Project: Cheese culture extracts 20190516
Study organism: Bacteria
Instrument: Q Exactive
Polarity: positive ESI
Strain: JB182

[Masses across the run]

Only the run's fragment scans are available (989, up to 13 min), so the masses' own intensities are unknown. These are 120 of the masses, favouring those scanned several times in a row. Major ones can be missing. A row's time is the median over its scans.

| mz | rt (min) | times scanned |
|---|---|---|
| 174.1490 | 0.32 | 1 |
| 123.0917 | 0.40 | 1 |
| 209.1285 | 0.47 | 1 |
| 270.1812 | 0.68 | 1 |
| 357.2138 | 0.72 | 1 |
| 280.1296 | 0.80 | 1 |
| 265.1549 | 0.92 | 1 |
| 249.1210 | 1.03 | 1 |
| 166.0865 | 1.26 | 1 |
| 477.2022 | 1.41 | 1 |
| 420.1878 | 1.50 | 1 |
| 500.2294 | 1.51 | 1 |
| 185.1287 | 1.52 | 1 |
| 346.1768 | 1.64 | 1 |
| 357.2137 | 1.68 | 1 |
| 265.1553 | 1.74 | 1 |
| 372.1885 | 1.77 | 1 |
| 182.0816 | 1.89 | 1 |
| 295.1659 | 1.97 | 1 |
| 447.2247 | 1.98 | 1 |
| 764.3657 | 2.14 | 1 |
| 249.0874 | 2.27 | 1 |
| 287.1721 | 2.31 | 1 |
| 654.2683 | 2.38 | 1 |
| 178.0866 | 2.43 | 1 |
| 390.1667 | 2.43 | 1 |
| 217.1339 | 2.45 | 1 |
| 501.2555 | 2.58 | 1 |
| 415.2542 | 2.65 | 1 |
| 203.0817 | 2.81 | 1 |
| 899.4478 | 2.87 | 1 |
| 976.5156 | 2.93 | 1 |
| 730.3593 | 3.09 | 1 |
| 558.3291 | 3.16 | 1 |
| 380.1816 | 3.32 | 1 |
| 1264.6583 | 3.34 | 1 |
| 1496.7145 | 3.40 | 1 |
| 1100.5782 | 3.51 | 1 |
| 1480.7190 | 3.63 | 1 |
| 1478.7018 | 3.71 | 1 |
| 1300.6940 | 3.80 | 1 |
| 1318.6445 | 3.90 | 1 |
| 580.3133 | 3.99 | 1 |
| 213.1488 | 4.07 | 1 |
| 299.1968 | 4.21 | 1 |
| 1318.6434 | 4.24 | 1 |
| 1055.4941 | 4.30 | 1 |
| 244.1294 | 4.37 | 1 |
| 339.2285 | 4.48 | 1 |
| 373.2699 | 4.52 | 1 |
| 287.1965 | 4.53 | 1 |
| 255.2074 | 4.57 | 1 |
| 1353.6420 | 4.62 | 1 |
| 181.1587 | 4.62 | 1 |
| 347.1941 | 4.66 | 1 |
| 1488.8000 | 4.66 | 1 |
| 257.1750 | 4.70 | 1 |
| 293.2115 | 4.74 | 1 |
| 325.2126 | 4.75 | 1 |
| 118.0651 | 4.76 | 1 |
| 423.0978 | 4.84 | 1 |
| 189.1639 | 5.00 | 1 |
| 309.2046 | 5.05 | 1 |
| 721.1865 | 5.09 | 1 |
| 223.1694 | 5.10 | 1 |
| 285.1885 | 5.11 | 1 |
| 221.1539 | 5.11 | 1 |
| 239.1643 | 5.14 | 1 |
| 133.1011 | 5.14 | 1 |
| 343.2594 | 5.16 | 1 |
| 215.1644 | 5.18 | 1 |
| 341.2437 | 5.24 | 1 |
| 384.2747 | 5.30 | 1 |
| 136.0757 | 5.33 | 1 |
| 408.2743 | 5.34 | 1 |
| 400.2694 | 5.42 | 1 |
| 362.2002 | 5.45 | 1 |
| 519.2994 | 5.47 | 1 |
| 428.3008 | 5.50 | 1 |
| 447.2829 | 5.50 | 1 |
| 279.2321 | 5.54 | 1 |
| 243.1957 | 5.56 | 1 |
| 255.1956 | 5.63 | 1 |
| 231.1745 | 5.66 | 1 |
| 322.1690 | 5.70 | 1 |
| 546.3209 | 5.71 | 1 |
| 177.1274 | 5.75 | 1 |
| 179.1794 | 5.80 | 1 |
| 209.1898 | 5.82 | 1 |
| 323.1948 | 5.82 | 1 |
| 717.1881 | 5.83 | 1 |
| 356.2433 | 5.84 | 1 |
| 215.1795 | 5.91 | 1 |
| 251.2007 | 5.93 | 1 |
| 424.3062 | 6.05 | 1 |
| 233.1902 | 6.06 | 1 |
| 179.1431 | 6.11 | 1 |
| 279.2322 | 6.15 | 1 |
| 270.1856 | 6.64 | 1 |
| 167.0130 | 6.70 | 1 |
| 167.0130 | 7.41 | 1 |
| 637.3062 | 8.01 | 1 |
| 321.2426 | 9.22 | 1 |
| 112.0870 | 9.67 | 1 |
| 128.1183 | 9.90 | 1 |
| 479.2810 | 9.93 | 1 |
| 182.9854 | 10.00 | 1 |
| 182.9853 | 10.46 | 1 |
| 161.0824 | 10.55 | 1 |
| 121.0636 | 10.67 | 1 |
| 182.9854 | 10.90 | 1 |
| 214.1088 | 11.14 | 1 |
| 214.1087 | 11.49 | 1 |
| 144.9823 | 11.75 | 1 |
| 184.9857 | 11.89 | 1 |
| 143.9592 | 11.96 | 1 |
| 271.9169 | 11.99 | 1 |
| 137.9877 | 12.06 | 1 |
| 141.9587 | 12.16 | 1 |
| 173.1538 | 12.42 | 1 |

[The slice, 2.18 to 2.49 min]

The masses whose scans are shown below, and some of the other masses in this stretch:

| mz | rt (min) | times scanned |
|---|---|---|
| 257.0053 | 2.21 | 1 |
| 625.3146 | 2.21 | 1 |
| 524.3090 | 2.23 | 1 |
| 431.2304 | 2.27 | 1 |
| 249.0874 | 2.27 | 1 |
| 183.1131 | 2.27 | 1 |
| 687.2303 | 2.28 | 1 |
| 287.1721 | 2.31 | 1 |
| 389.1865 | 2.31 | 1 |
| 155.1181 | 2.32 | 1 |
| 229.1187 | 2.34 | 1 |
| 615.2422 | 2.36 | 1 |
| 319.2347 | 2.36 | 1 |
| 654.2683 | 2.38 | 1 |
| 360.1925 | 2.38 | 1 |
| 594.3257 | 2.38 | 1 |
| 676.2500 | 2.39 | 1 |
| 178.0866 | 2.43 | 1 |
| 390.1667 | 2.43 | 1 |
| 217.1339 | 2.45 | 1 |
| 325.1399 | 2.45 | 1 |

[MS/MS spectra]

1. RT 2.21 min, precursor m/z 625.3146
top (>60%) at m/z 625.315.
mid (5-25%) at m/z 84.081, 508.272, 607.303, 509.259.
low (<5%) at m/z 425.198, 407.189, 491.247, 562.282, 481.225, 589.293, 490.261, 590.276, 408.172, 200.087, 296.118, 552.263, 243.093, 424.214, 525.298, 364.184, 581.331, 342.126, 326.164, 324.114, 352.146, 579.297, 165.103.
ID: Mass differences fit H2O to 607.303, 2 H2O to 589.293. Fragments with one fitting formula: 165.103 C9H13N2O+, 84.081 C5H10N+.

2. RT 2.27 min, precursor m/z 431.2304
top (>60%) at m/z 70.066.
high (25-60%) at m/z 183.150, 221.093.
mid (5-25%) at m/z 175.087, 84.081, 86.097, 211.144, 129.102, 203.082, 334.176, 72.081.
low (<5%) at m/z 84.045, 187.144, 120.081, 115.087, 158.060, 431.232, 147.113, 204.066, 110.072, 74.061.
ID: Likely formula C22H30N4O5 ([M+H]+, ion C22H31N4O5+). Likely class: Carboxylic acids and derivatives.
Peaks:
  70.066 = C4H8N+
  72.081 = C4H10N+
  84.045 = C4H6NO+
  84.081 = C5H10N+
  86.097 = C5H12N+
  129.102 = C6H13N2O+
  175.087 = C10H11N2O+
  183.150 = C10H19N2O+
  187.144 = C9H19N2O2+
  203.082 = C11H11N2O2+
  211.144 = C11H19N2O2+
  221.093 = C11H13N2O3+
  334.176 = C17H24N3O4+
  431.232 = C22H31N4O5+ precursor

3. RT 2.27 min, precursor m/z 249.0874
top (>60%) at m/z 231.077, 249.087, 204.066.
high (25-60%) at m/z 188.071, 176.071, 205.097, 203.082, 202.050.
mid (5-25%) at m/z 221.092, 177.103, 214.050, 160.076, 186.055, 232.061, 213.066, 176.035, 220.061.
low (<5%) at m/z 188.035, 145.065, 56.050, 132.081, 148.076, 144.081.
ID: Likely formula C12H12N2O4 ([M+H]+, ion C12H13N2O4+).
Peaks:
  160.076 = C10H10NO+
  176.035 = C9H6NO3+
  176.071 = C10H10NO2+
  177.103 = C10H13N2O+
  186.055 = C11H8NO2+
  188.035 = C10H6NO3+
  188.071 = C11H10NO2+
  202.050 = C11H8NO3+
  203.082 = C11H11N2O2+
  204.066 = C11H10NO3+
  205.097 = C11H13N2O2+
  213.066 = C12H9N2O2+
  214.050 = C12H8NO3+
  220.061 = C11H10NO4+
  221.092 = C11H13N2O3+
  231.077 = C12H11N2O3+
  232.061 = C12H10NO4+
  249.087 = C12H13N2O4+ precursor

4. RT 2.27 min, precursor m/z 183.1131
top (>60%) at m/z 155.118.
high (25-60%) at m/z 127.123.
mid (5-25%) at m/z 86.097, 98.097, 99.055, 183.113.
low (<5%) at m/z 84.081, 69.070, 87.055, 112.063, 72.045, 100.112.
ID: Ion formula C9H15N2O2+; adduct and structure open. Likely class: Carboxylic acids and derivatives.
Peaks:
  86.097 = C5H12N+
  98.097 = C6H12N+
  99.055 = C4H7N2O+
  127.123 = C7H15N2+
  155.118 = C8H15N2O+
  183.113 = C9H15N2O2+ precursor
Candidates for C9H14N2O2 [M+H]+, with the chance of each:
  Cyclo(dehydroala-Leu), C=C1NC(=O)C(CC(C)C)NC1=O (0.22)
  Cyclo-(dehydroAla-Ile), C=C1NC(=O)C(C(C)CC)NC1=O (0.04)
  something else (0.74)

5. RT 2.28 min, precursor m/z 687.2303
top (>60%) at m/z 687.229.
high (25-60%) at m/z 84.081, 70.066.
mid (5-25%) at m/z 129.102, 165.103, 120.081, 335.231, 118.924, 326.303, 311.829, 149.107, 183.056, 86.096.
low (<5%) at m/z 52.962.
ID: Fragments with one fitting formula: 165.103 C9H13N2O+, 129.102 C6H13N2O+, 120.081 C8H10N+, 86.096 C5H12N+, 84.081 C5H10N+, 70.066 C4H8N+.

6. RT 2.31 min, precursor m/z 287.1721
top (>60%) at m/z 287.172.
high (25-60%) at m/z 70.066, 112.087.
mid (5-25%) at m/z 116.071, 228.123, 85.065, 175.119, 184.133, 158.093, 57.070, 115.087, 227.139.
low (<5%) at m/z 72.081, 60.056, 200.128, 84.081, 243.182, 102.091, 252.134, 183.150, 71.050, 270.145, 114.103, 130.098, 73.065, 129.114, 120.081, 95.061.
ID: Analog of Arg-C5:0 (CCCCC(=O)NC(CCCNC(=N)N)C(=O)O); mass difference +27.9949, +CO. Likely C12H22N4O4, observed as [M+H]+. The formula is firmer than the structure.
Peaks:
  57.070 = C4H9+
  70.066 = C4H8N+
  71.050 = C4H7O+
  72.081 = C4H10N+
  84.081 = C5H10N+
  85.065 = C5H9O+
  95.061 = C5H7N2+
  102.091 = C5H12NO+
  112.087 = C5H10N3+
  114.103 = C5H12N3+
  115.087 = C5H11N2O+
  116.071 = C5H10NO2+
  130.098 = C5H12N3O+
  158.093 = C6H12N3O2+
  175.119 = C6H15N4O2+
  183.150 = C10H19N2O+
  184.133 = C10H18NO2+
  200.128 = C10H18NO3+
  227.139 = C11H19N2O3+
  228.123 = C11H18NO4+
  270.145 = C12H20N3O4+
  287.172 = C12H23N4O4+ precursor

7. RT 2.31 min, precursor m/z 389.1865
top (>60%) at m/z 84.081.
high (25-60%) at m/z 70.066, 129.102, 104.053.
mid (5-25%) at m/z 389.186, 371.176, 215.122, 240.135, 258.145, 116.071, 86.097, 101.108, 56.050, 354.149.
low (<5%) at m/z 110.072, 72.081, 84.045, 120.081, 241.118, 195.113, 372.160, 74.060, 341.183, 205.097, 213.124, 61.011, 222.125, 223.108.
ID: Mass differences fit H2O to 371.176. Ranked ion formulas (unconfirmed): C24H25N2O3+, score 0.88; C16H29N4O5S+, score 0.11. Top candidate: [M+H]+ of C24H24N2O3. If C24H25N2O3+: assigned ions: 371.176 C24H23N2O2+, 354.149 C24H20NO2+, 129.102 C6H13N2O+, 120.081 C8H10N+, 116.071 C5H10NO2+, 101.108 C5H13N2+, 86.097 C5H12N+, 84.081 C5H10N+, 84.045 C4H6NO+, 72.081 C4H10N+, 70.066 C4H8N+, 56.050 C3H6N+.

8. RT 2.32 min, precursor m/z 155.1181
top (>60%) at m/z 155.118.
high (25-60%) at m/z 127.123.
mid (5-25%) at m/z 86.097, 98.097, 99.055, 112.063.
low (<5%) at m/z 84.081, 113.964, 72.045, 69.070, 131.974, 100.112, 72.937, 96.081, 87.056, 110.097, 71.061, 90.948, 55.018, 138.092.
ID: Ion formula C8H15N2O+; adduct and structure open.
Peaks:
  69.070 = C5H9+
  72.045 = C3H6NO+
  84.081 = C5H10N+
  86.097 = C5H12N+
  87.056 = C3H7N2O+
  96.081 = C6H10N+
  98.097 = C6H12N+
  99.055 = C4H7N2O+
  100.112 = C6H14N+
  110.097 = C7H12N+
  127.123 = C7H15N2+
  155.118 = C8H15N2O+ precursor

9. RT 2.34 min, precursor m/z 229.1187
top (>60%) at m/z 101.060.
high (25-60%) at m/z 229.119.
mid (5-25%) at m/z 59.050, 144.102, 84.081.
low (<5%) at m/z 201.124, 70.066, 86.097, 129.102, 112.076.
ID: Likely formula C10H16N2O4 ([M+H]+, ion C10H17N2O4+). Likely class: Carboxylic acids and derivatives.
Peaks:
  59.050 = C3H7O+
  84.081 = C5H10N+
  101.060 = C5H9O2+
  144.102 = C7H14NO2+
  229.119 = C10H17N2O4+ precursor
Candidates for C10H16N2O4 [M+H]+, with the chance of each:
  methyl 4-(2-methyl-3,5-dioxopiperazin-1-yl)butanoate, COC(=O)CCCN1CC(=O)NC(=O)C1C (0.06)
  COC(=O)CCCNC1CC(=O)N(C)C1=O (0.05)
  something else (0.89)

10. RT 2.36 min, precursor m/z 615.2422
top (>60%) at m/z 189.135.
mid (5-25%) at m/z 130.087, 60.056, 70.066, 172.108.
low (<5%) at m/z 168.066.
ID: Fragments with one fitting formula: 172.108 C7H14N3O2+, 130.087 C6H12NO2+, 70.066 C4H8N+.

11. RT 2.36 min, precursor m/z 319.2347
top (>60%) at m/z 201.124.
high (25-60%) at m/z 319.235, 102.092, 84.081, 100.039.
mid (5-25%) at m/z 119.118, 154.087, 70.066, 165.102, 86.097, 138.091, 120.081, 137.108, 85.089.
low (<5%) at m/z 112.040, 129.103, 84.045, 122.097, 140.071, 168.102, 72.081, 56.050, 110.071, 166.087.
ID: Likely formula C14H30N4O4 ([M+H]+, ion C14H31N4O4+).
Peaks:
  70.066 = C4H8N+
  84.081 = C5H10N+
  86.097 = C5H12N+
  100.039 = C4H6NO2+
  102.092 = C5H12NO+
  112.040 = C5H6NO2+
  119.118 = C5H15N2O+
  120.081 = C8H10N+
  137.108 = C8H13N2+
  138.091 = C8H12NO+
  154.087 = C8H12NO2+
  165.102 = C9H13N2O+
  201.124 = C9H17N2O3+
  319.235 = C14H31N4O4+ precursor
Candidates for C14H30N4O4 [M+H]+, with the chance of each:
  NCCCCCN(O)C(=O)CCC(=O)NCCCCCNO (in silico) (0.17)
  NCCCCCN(O)C(=O)CCC(=O)N(O)CCCCCN (in silico) (0.04)
  something else (0.79)

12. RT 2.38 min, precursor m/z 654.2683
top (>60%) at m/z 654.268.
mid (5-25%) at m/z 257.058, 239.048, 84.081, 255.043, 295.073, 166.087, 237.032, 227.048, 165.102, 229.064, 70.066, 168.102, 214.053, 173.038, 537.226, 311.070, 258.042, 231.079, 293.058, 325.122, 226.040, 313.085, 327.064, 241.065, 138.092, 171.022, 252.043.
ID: Fragments with one fitting formula: 166.087 C9H12NO2+, 165.102 C9H13N2O+, 138.092 C8H12NO+, 84.081 C5H10N+, 70.066 C4H8N+.

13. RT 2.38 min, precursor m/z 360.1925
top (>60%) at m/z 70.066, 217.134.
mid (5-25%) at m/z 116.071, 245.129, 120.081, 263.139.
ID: Tentatively Pro-Phe-Pro, O=C(NC(Cc1ccccc1)C(=O)N1CCCC1C(=O)O)C1CCCN1 or a related isomer (C19H25N3O4, [M+H]+). Likely class: Polypeptides.
Peaks:
  70.066 = C4H8N+
  116.071 = C5H10NO2+
  120.081 = C8H10N+
  217.134 = C13H17N2O+
  245.129 = C14H17N2O2+
  263.139 = C14H19N2O3+

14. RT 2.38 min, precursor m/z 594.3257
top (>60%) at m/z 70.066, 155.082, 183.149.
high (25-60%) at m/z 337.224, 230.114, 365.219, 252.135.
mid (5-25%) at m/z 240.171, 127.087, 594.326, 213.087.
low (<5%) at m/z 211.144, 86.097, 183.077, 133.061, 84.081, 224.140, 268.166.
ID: Tentatively CCC(C)C(NC(=O)C1CCCN1C(=O)CNC(=O)C1CCCN1)C(=O)N1CCCC1C(=O)NC(CC(N)=O)C(=O)O or a related isomer (C27H43N7O8, [M+H]+).
Peaks:
  70.066 = C4H8N+
  86.097 = C5H12N+
  127.087 = C6H11N2O+
  155.082 = C7H11N2O2+
  183.149 = C10H19N2O+
  211.144 = C11H19N2O2+
  213.087 = C9H13N2O4+
  230.114 = C9H16N3O4+
  240.171 = C12H22N3O2+
  252.135 = C12H18N3O3+
  337.224 = C17H29N4O3+
  365.219 = C18H29N4O4+
  594.326 = C27H44N7O8+ precursor

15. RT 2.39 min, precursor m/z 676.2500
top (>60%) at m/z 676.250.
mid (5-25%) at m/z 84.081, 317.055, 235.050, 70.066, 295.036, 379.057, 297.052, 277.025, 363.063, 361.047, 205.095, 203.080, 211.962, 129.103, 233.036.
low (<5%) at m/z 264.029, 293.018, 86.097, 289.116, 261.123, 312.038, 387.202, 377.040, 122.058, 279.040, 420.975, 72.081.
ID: Fragments with one fitting formula: 129.103 C6H13N2O+, 86.097 C5H12N+, 84.081 C5H10N+, 70.066 C4H8N+.

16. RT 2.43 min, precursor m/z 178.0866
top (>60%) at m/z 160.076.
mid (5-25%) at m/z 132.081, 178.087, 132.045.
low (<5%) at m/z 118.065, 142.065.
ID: Likely formula C10H11NO2 ([M+H]+, ion C10H12NO2+).
Peaks:
  118.065 = C8H8N+
  132.045 = C8H6NO+
  132.081 = C9H10N+
  160.076 = C10H10NO+
  178.087 = C10H12NO2+ precursor
Candidates for C10H11NO2 [M+H]+, with the chance of each:
  3-(2-hydroxyethyl)-1,3-dihydroindol-2-one, O=C1Nc2ccccc2C1CCO (0.06)
  3-hydroxy-1,3,4,5-tetrahydro-1-benzazepin-2-one, O=C1Nc2ccccc2CCC1O (0.06)
  3a-Hydroxyfuroindoline, OC12CCOC1Nc1ccccc12 (0.04)
  CC1c2ccccc2NC(=O)C1O (in silico) (0.03)
  something else (0.81)

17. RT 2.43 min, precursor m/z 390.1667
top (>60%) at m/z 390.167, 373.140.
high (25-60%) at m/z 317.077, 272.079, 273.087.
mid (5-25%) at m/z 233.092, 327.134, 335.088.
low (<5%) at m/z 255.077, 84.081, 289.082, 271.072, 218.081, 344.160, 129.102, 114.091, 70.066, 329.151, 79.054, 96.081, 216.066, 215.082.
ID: Ion formula C19H24N3O6+; adduct and structure open.
Peaks:
  84.081 = C5H10N+
  129.102 = C6H13N2O+
  218.081 = C12H12NO3+
  233.092 = C12H13N2O3+
  255.077 = C14H11N2O3+
  271.072 = C14H11N2O4+
  272.079 = C14H12N2O4+•
  273.087 = C14H13N2O4+
  289.082 = C14H13N2O5+
  317.077 = C15H13N2O6+
  327.134 = C18H19N2O4+
  344.160 = C18H22N3O4+
  373.140 = C19H21N2O6+
  390.167 = C19H24N3O6+ precursor

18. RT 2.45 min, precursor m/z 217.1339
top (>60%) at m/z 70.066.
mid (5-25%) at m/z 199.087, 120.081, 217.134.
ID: Likely formula C13H16N2O ([M+H]+, ion C13H17N2O+).
Peaks:
  70.066 = C4H8N+
  120.081 = C8H10N+
  217.134 = C13H17N2O+ precursor

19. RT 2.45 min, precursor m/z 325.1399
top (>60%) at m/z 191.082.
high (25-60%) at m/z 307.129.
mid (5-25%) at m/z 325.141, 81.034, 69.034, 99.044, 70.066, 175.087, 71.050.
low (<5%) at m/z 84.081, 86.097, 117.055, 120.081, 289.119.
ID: [M+H]+ of C15H20N2O6, probably Quinoxalinedione + 2Methyl +, Cc1cc2[nH]c(=O)c(=O)n(CC(O)C(O)C(O)CO)c2cc1C. Likely class: Diazanaphthalenes.
Peaks:
  69.034 = C4H5O+
  70.066 = C4H8N+
  71.050 = C4H7O+
  81.034 = C5H5O+
  84.081 = C5H10N+
  99.044 = C5H7O2+
  175.087 = C10H11N2O+
  191.082 = C10H11N2O2+ from *n1c(=O)c(=O)[nH]c2cc(C)c(C)cc21
  307.129 = C15H19N2O5+
  325.141 = C15H21N2O6+ precursor
Candidates for C15H20N2O6 [M+H]+, with the chance of each:
  Quinoxalinedione + 2Methyl +, Cc1cc2[nH]c(=O)c(=O)n(CC(O)C(O)C(O)CO)c2cc1C (0.84)
  something else (0.16)

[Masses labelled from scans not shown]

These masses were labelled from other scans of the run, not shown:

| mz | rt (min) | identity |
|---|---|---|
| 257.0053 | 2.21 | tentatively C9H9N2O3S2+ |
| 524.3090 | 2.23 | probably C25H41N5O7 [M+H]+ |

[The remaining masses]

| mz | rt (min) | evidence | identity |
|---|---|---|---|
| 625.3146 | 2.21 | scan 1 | unlabelled |
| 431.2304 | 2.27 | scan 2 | probably C22H30N4O5 [M+H]+ |
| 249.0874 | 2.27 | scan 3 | probably C12H12N2O4 [M+H]+ |
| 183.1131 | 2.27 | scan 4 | C9H15N2O2+ |
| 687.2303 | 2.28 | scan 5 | unlabelled |
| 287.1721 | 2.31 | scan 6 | probably C12H22N4O4 [M+H]+ |
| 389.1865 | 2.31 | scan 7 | unlabelled |
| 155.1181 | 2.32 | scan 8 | C8H15N2O+ |
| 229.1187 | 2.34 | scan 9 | probably C10H16N2O4 [M+H]+ |
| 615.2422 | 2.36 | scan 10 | unlabelled |
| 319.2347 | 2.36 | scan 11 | probably C14H30N4O4 [M+H]+ |
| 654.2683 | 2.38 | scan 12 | unlabelled |
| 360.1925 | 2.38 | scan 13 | tentatively Pro-Phe-Pro or an isomer, C19H25N3O4 [M+H]+ |
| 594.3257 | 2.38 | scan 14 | tentatively CCC(C)C(NC(=O)C1CCCN1C(=O)CNC(=O)C1CCCN1)C(=O)N1CCCC1C(=O)NC(CC(N)=O)C(=O)O or an isomer, C27H43N7O8 [M+H]+ |
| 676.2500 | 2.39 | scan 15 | unlabelled |
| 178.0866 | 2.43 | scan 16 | probably C10H11NO2 [M+H]+ |
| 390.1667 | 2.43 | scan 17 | C19H24N3O6+ |
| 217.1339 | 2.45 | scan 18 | probably C13H16N2O [M+H]+ |
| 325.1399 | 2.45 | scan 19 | likely Quinoxalinedione + 2Methyl +, C15H20N2O6 [M+H]+ |